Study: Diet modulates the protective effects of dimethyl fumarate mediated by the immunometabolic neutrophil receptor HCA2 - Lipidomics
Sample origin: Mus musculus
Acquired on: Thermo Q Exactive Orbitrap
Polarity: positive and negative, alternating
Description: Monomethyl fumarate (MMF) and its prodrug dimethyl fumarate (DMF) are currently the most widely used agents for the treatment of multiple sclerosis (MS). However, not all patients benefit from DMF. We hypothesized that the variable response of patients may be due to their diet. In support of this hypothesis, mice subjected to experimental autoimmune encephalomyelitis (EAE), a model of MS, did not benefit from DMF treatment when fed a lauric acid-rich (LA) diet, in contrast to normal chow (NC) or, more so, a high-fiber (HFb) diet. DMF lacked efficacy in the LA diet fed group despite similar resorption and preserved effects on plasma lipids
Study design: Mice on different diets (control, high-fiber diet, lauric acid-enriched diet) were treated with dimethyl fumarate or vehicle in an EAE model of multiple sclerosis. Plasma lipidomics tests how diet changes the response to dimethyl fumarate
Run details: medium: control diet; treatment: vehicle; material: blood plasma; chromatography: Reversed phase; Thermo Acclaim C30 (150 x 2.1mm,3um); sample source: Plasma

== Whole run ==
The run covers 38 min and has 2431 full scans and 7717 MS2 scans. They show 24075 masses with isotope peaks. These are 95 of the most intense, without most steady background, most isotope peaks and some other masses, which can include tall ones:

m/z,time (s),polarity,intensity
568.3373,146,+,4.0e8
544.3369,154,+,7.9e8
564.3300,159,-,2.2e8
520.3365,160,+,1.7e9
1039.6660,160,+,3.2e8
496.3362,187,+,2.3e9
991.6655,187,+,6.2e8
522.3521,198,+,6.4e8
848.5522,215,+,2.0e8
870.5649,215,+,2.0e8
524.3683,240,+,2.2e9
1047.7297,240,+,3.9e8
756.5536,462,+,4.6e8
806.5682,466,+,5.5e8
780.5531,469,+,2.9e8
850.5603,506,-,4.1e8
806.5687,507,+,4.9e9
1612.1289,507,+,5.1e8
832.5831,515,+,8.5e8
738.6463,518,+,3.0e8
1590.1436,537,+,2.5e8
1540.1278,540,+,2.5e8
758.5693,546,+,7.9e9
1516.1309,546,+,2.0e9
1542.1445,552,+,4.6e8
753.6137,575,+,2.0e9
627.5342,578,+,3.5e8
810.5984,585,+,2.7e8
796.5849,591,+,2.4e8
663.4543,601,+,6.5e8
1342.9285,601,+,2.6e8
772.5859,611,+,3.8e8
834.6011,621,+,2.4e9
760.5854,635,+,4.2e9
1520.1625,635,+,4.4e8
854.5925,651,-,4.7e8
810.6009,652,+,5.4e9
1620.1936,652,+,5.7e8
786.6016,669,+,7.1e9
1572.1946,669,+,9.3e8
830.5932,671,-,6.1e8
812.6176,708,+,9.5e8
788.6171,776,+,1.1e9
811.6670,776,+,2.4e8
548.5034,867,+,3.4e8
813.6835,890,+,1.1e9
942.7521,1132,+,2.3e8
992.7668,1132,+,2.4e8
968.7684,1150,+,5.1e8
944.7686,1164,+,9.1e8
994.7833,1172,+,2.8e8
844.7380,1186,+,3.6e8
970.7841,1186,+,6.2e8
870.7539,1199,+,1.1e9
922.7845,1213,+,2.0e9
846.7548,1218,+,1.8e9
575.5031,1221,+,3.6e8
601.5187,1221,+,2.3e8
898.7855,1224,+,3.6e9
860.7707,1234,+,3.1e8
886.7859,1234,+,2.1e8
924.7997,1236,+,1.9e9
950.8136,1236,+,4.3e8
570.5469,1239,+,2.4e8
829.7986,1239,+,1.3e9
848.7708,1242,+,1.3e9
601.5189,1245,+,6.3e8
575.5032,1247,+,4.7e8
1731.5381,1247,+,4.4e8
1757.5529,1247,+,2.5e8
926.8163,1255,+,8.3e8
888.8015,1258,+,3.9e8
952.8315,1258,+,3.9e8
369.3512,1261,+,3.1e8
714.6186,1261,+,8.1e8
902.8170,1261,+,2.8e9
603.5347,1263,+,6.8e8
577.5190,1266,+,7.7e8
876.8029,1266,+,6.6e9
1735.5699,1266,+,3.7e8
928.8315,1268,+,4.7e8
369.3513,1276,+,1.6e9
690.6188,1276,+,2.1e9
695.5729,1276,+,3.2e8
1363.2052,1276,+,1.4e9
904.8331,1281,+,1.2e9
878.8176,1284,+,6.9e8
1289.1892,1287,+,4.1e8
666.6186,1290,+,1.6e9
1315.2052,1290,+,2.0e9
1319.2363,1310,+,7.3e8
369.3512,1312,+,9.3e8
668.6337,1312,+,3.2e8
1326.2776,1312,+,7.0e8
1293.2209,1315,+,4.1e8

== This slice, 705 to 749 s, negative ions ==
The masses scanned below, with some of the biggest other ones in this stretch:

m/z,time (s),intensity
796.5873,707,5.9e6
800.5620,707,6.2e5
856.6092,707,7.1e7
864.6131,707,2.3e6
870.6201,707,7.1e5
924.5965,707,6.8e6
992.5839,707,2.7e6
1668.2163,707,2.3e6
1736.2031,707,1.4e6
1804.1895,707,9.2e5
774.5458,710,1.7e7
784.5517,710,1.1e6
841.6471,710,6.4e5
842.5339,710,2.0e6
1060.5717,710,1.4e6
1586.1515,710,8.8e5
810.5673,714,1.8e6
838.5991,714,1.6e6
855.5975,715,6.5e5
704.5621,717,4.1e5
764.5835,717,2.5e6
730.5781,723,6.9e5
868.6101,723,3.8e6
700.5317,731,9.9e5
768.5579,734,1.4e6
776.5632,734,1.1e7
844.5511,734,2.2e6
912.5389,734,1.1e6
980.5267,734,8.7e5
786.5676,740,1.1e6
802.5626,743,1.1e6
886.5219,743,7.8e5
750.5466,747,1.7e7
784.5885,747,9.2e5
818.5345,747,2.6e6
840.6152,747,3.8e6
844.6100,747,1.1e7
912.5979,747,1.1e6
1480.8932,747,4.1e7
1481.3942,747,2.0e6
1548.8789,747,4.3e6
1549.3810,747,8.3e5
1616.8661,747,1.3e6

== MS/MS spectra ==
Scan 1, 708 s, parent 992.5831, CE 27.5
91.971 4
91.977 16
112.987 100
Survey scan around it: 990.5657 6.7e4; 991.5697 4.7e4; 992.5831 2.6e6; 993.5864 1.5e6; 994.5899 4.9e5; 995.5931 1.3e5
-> Best ion formula, uncertain: C51H88NNaO14P-. Another ion of the same compound would help confirm this. (p = 0.70)

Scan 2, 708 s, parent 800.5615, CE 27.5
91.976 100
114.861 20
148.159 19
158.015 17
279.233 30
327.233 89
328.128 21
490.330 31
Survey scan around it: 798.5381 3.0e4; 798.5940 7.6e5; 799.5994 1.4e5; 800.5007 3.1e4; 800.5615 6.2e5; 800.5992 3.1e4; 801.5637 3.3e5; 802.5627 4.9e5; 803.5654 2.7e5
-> Best ion formula, uncertain: C47H79NO7P-. (p = 0.75). Likely class: Glycerophospholipids. This scan alone may not settle the call.
Peak formulas, by exact mass:
279.233 C18H31O2-
490.330 C25H49NO6P-

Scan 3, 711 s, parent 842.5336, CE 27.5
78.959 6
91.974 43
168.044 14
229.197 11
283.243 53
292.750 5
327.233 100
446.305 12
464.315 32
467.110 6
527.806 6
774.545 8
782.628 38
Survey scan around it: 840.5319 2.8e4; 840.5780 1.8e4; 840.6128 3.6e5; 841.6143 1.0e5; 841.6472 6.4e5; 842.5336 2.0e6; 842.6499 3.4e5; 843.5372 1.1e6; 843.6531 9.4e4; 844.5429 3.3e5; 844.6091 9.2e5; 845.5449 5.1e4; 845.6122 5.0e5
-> Tentatively the lipid PE O-40:7 (C45H78NO7P, [M-H+HCOONa]-). Another ion of the same compound would help confirm this. (p = 0.52).
Peak formulas, by exact mass:
78.959 O3P-
229.197 C17H25-

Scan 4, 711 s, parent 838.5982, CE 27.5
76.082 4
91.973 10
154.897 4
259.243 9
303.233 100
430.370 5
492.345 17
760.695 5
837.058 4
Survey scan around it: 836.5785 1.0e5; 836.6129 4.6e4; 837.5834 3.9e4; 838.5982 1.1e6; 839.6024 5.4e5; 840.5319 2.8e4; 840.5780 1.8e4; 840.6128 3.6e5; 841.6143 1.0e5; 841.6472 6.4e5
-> C47H85NO9P-; most likely C46H84NO7P as [M+HCOO]-. No structure assigned. (p = 0.72). Likely class: Glycerophospholipids.
Peak formulas, by exact mass:
259.243 C19H31-
303.233 C20H31O2-
430.370 C28H48NO2-
492.345 C25H51NO6P-

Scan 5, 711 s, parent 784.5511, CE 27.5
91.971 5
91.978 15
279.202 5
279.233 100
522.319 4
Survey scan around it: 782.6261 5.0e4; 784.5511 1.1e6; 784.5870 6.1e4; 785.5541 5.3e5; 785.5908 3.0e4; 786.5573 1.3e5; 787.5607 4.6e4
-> [M-H]- of C43H80NO9P; a weak lead is CCCCCC=CCC=CCCCCCCCC(=O)OC(COC(=O)CCCCCCCCCCCCCCC)COP(=O)(O)OCCNC(=O)CCC or something close to it. (p = 0.51). Likely class: Glycerophospholipids.
Candidates for C43H80NO9P [M-H]-, with the chance of each:
CCCCCC=CCC=CCCCCCCCC(=O)OC(COC(=O)CCCCCCCCCCCCCCC)COP(=O)(O)OCCNC(=O)CCC 0.06
CCCCCC=CCC=CCCCCCCCC(=O)OC(COC(C)=O)COP(=O)(O)OCCNC(=O)CCCCCCCCCCCCCCCCC 0.06
CCCCCC=CCC=CCCCCCCCC(=O)OCC(COP(=O)(O)OCCNC(=O)CCCCCCCCCCCCCCCCC)OC(C)=O 0.04
none of these 0.84
Peak formulas, by exact mass:
279.233 C18H31O2-
522.319 C25H49NO8P-

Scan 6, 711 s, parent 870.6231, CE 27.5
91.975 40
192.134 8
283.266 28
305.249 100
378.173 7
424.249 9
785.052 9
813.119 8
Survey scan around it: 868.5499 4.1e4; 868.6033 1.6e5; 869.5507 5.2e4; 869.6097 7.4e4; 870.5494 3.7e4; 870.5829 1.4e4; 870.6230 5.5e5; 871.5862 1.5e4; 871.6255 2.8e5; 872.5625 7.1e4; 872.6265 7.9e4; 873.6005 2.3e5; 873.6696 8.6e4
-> C48H89NO10P-; most likely C47H88NO8P as [M+HCOO]-. No structure assigned. (p = 0.97). Likely class: Glycerophospholipids.
Peak formulas, by exact mass:
283.266 C18H35O2-
305.249 C20H33O2-

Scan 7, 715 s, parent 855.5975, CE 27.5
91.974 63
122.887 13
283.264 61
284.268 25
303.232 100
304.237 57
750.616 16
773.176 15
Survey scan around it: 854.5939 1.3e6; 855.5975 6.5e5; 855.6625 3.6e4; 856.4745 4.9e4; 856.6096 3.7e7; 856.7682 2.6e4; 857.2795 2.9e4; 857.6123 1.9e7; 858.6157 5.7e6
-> Probably PC 38:4, C46H84NO8P, as [M+HCOO]-. What was isolated is the M+1 isotope of that ion. (p = 0.81)

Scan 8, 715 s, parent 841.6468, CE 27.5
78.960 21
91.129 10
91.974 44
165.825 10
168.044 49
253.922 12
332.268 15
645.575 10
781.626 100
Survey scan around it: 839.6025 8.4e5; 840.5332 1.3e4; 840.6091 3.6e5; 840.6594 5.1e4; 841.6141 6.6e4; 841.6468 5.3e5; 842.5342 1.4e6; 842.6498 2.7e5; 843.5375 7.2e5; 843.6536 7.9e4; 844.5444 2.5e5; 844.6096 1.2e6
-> The ion is C47H90N2O8P-. (p = 0.90). Likely class: Sphingolipids.
Peak formulas, by exact mass:
78.960 O3P-
168.044 C4H11NO4P-
781.626 C45H86N2O6P- (loss of C2H4O2)

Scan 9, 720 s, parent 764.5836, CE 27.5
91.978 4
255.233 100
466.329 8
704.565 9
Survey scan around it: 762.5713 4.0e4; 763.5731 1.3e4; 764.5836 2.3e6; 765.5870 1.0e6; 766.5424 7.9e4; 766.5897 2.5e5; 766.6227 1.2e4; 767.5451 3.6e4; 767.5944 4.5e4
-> C41H83NO9P-; most likely C40H82NO7P as [M+HCOO]-. No structure assigned. (p = 0.97). Likely class: Glycerophospholipids.
Peak formulas, by exact mass:
255.233 C16H31O2-
466.329 C23H49NO6P-
704.565 C39H79NO7P- (loss of C2H4O2)

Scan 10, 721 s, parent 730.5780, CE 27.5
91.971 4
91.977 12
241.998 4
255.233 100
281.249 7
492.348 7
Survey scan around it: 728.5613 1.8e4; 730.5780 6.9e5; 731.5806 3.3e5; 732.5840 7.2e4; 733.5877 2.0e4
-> C41H81NO7P-; most likely C41H82NO7P as [M-H]-. No structure assigned. (p = 0.92). Likely class: Glycerophospholipids.
Peak formulas, by exact mass:
255.233 C16H31O2-
281.249 C18H33O2-
492.348 C25H51NO6P-

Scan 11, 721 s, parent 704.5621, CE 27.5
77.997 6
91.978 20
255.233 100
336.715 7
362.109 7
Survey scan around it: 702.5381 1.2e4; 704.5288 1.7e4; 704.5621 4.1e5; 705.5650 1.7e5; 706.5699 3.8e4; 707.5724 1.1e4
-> Tentatively the lipid PE O-34:0 (C39H80NO7P, [M-H]-). (p = 0.64).
Peak formulas, by exact mass:
255.233 C16H31O2-

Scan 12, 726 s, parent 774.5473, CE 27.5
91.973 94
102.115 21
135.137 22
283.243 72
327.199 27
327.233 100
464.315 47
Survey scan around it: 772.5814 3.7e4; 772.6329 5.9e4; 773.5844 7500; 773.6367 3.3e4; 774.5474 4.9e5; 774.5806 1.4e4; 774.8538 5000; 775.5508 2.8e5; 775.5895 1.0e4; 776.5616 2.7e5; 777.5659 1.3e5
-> This mass peaks at the same time as that of scan 3, and together they fit one molecule, C45H78NO7P, as [M-H+HCOONa]- there and [M-H]- here. So this ion is probably C45H77NO7P-.
Peak formulas, by exact mass:
283.243 C21H31-
327.199 C21H27O3-

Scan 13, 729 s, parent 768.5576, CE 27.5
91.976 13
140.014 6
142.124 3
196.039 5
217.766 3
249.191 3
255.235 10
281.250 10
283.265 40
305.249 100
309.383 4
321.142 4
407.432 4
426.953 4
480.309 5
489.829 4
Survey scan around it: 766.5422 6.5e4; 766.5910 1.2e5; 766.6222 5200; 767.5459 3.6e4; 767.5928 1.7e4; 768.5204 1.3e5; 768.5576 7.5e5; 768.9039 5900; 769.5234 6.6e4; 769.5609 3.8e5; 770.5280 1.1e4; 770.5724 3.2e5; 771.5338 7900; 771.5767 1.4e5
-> Fragments are those of a phosphatidylethanolamine. Mass fits PE 18:0_20:3, C43H80NO8P, as [M-H]-. Double-bond positions are not determined.
Peak formulas, by exact mass:
196.039 C5H11NO5P-
255.235 C16H31O2-
281.250 C18H33O2-
283.265 C18H35O2-
305.249 C20H33O2-
480.309 C23H47NO7P-

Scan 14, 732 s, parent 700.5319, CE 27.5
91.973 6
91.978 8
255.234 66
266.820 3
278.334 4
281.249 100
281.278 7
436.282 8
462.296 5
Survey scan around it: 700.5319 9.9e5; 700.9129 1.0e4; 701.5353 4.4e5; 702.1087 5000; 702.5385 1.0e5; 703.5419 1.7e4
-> C39H75NO7P-; most likely C39H76NO7P as [M-H]-. No structure assigned. (p = 0.97). Likely class: Glycerophospholipids.
Peak formulas, by exact mass:
255.234 C16H31O2-
281.249 C18H33O2-
436.282 C21H43NO6P-

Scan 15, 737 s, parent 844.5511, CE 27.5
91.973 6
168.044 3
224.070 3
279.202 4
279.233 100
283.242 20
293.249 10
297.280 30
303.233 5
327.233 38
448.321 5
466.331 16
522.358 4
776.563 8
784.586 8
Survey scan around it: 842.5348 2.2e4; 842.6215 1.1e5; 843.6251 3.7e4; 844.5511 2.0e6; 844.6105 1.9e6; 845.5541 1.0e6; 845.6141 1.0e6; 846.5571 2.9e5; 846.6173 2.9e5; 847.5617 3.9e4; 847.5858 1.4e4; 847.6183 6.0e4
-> Probably PE O-40:6, C45H80NO7P, as [M-H+HCOONa]-. Another ion of the same compound would help confirm this. (p = 0.75).
Peak formulas, by exact mass:
297.280 C19H37O2-

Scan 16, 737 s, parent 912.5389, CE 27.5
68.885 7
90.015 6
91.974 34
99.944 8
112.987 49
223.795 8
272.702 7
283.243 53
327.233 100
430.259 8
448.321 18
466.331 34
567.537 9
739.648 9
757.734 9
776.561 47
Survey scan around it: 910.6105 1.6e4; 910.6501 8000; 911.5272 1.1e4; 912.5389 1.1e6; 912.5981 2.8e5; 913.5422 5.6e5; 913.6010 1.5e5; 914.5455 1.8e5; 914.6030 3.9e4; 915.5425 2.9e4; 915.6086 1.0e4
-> Probably PC 42:11;O, C50H78NO9P, as [M+HCOO]-. (p = 0.86).
Peak formulas, by exact mass:
112.987 C4HO4-
283.243 C21H31-
567.537 C36H71O4-

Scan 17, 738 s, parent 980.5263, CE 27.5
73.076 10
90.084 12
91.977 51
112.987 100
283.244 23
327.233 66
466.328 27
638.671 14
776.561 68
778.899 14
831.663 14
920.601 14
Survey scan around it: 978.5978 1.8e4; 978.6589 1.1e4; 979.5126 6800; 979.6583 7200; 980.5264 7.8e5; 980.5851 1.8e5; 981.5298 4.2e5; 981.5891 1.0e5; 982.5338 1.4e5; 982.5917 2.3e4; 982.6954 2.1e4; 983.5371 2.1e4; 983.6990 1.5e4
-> Comes out with scan 16, and together they fit one molecule, C50H78NO9P, as [M+HCOO]- there and [M+HCOO+HCOONa]- here. The ion is then C52H80NNaO13P-.

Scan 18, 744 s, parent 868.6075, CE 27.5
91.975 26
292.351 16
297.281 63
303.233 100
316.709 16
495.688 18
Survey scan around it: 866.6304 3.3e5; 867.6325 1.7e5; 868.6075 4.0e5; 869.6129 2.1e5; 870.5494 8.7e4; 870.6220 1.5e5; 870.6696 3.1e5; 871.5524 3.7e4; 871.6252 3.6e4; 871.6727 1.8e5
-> The ion is C48H87NO10P-. (p = 1.00). Likely class: Glycerophospholipids.
Peak formulas, by exact mass:
297.281 C19H37O2-
303.233 C20H31O2-

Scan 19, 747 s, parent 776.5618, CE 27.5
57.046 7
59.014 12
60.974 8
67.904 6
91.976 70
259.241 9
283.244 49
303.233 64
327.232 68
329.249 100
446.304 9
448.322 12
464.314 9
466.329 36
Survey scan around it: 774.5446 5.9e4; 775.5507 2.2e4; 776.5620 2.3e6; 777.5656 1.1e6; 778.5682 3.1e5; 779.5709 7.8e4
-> Elutes with scan 15, and together they fit one molecule, C45H80NO7P, as [M-H+HCOONa]- there and [M-H]- here. Lipid PE O-40:6 (C45H80NO7P, [M-H]-); chains and positions are not fixed. (p = 0.91).
Peak formulas, by exact mass:
59.014 C2H3O2-
283.244 C21H31-
303.233 C20H31O2-
329.249 C22H33O2-
446.304 C23H45NO5P-
448.322 C23H47NO5P-
464.314 C23H47NO6P-
466.329 C23H49NO6P-

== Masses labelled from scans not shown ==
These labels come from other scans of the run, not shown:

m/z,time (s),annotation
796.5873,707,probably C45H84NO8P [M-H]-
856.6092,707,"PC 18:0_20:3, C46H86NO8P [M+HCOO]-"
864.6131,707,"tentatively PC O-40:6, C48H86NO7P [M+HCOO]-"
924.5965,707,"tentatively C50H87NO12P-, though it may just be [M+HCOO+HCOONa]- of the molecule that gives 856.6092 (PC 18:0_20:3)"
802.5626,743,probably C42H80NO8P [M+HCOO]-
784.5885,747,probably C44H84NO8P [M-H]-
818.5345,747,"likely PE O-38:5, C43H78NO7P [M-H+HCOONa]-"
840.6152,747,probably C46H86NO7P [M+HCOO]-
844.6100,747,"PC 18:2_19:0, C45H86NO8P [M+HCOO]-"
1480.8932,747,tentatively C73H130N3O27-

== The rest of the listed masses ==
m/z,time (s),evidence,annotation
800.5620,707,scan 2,tentatively C47H79NO7P-
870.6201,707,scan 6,probably C47H88NO8P [M+HCOO]-
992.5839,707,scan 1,tentatively C51H88NNaO14P-
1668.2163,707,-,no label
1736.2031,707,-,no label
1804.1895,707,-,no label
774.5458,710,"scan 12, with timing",probably [M-H]- of the molecule that gives 842.5339 (tentatively PE O-40:7)
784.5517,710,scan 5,"tentatively CCCCCC=CCC=CCCCCCCCC(=O)OC(COC(=O)CCCCCCCCCCCCCCC)COP(=O)(O)OCCNC(=O)CCC or an isomer, C43H80NO9P [M-H]-"
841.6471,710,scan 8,C47H90N2O8P-
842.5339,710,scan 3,"tentatively PE O-40:7, C45H78NO7P [M-H+HCOONa]-"
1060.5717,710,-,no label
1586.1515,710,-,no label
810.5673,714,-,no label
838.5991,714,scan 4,probably C46H84NO7P [M+HCOO]-
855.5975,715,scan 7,perhaps an isotope peak of C47H85NO10P-
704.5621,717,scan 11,"tentatively PE O-34:0, C39H80NO7P [M-H]-"
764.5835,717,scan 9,probably C40H82NO7P [M+HCOO]-
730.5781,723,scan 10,probably C41H82NO7P [M-H]-
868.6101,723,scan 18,C48H87NO10P-
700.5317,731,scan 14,probably C39H76NO7P [M-H]-
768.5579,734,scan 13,"PE 18:0_20:3, C43H80NO8P [M-H]-"
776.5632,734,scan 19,"PE O-40:6, C45H80NO7P [M-H]-"
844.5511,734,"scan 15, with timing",probably [M-H+HCOONa]- of the molecule that gives 776.5632 (PE O-40:6)
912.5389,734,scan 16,"likely PC 42:11;O, C50H78NO9P [M+HCOO]-"
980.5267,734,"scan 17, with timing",probably [M+HCOO+HCOONa]- of the molecule that gives 912.5389 (likely PC 42:11;O)
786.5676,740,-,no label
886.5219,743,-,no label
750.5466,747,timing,probably [M-H]- of the molecule that gives 818.5345 (likely PE O-38:5)
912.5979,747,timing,probably [M+HCOO+HCOONa]- of the molecule that gives 844.6100 (PC 18:2_19:0)
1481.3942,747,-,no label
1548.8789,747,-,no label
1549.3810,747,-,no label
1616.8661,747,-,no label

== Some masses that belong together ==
- At 710 s, 2 masses probably come from one molecule, tentatively PE O-40:7 (C45H78NO7P): 842.5339 [M-H+HCOONa]- and 774.5458 [M-H]-.
- At 734 s, 2 masses probably come from one molecule, PE O-40:6 (C45H80NO7P): 776.5632 [M-H]- and 844.5511 [M-H+HCOONa]-.
- At 734 s, 2 masses probably come from one molecule, likely PC 42:11;O (C50H78NO9P): 912.5389 [M+HCOO]- and 980.5267 [M+HCOO+HCOONa]-.
- At 747 s, 2 masses probably come from one molecule, PC 18:2_19:0 (C45H86NO8P): 844.6100 [M+HCOO]- and 912.5979 [M+HCOO+HCOONa]-.
- At 747 s, 2 masses probably come from one molecule, likely PE O-38:5 (C43H78NO7P): 818.5345 [M-H+HCOONa]- and 750.5466 [M-H]-.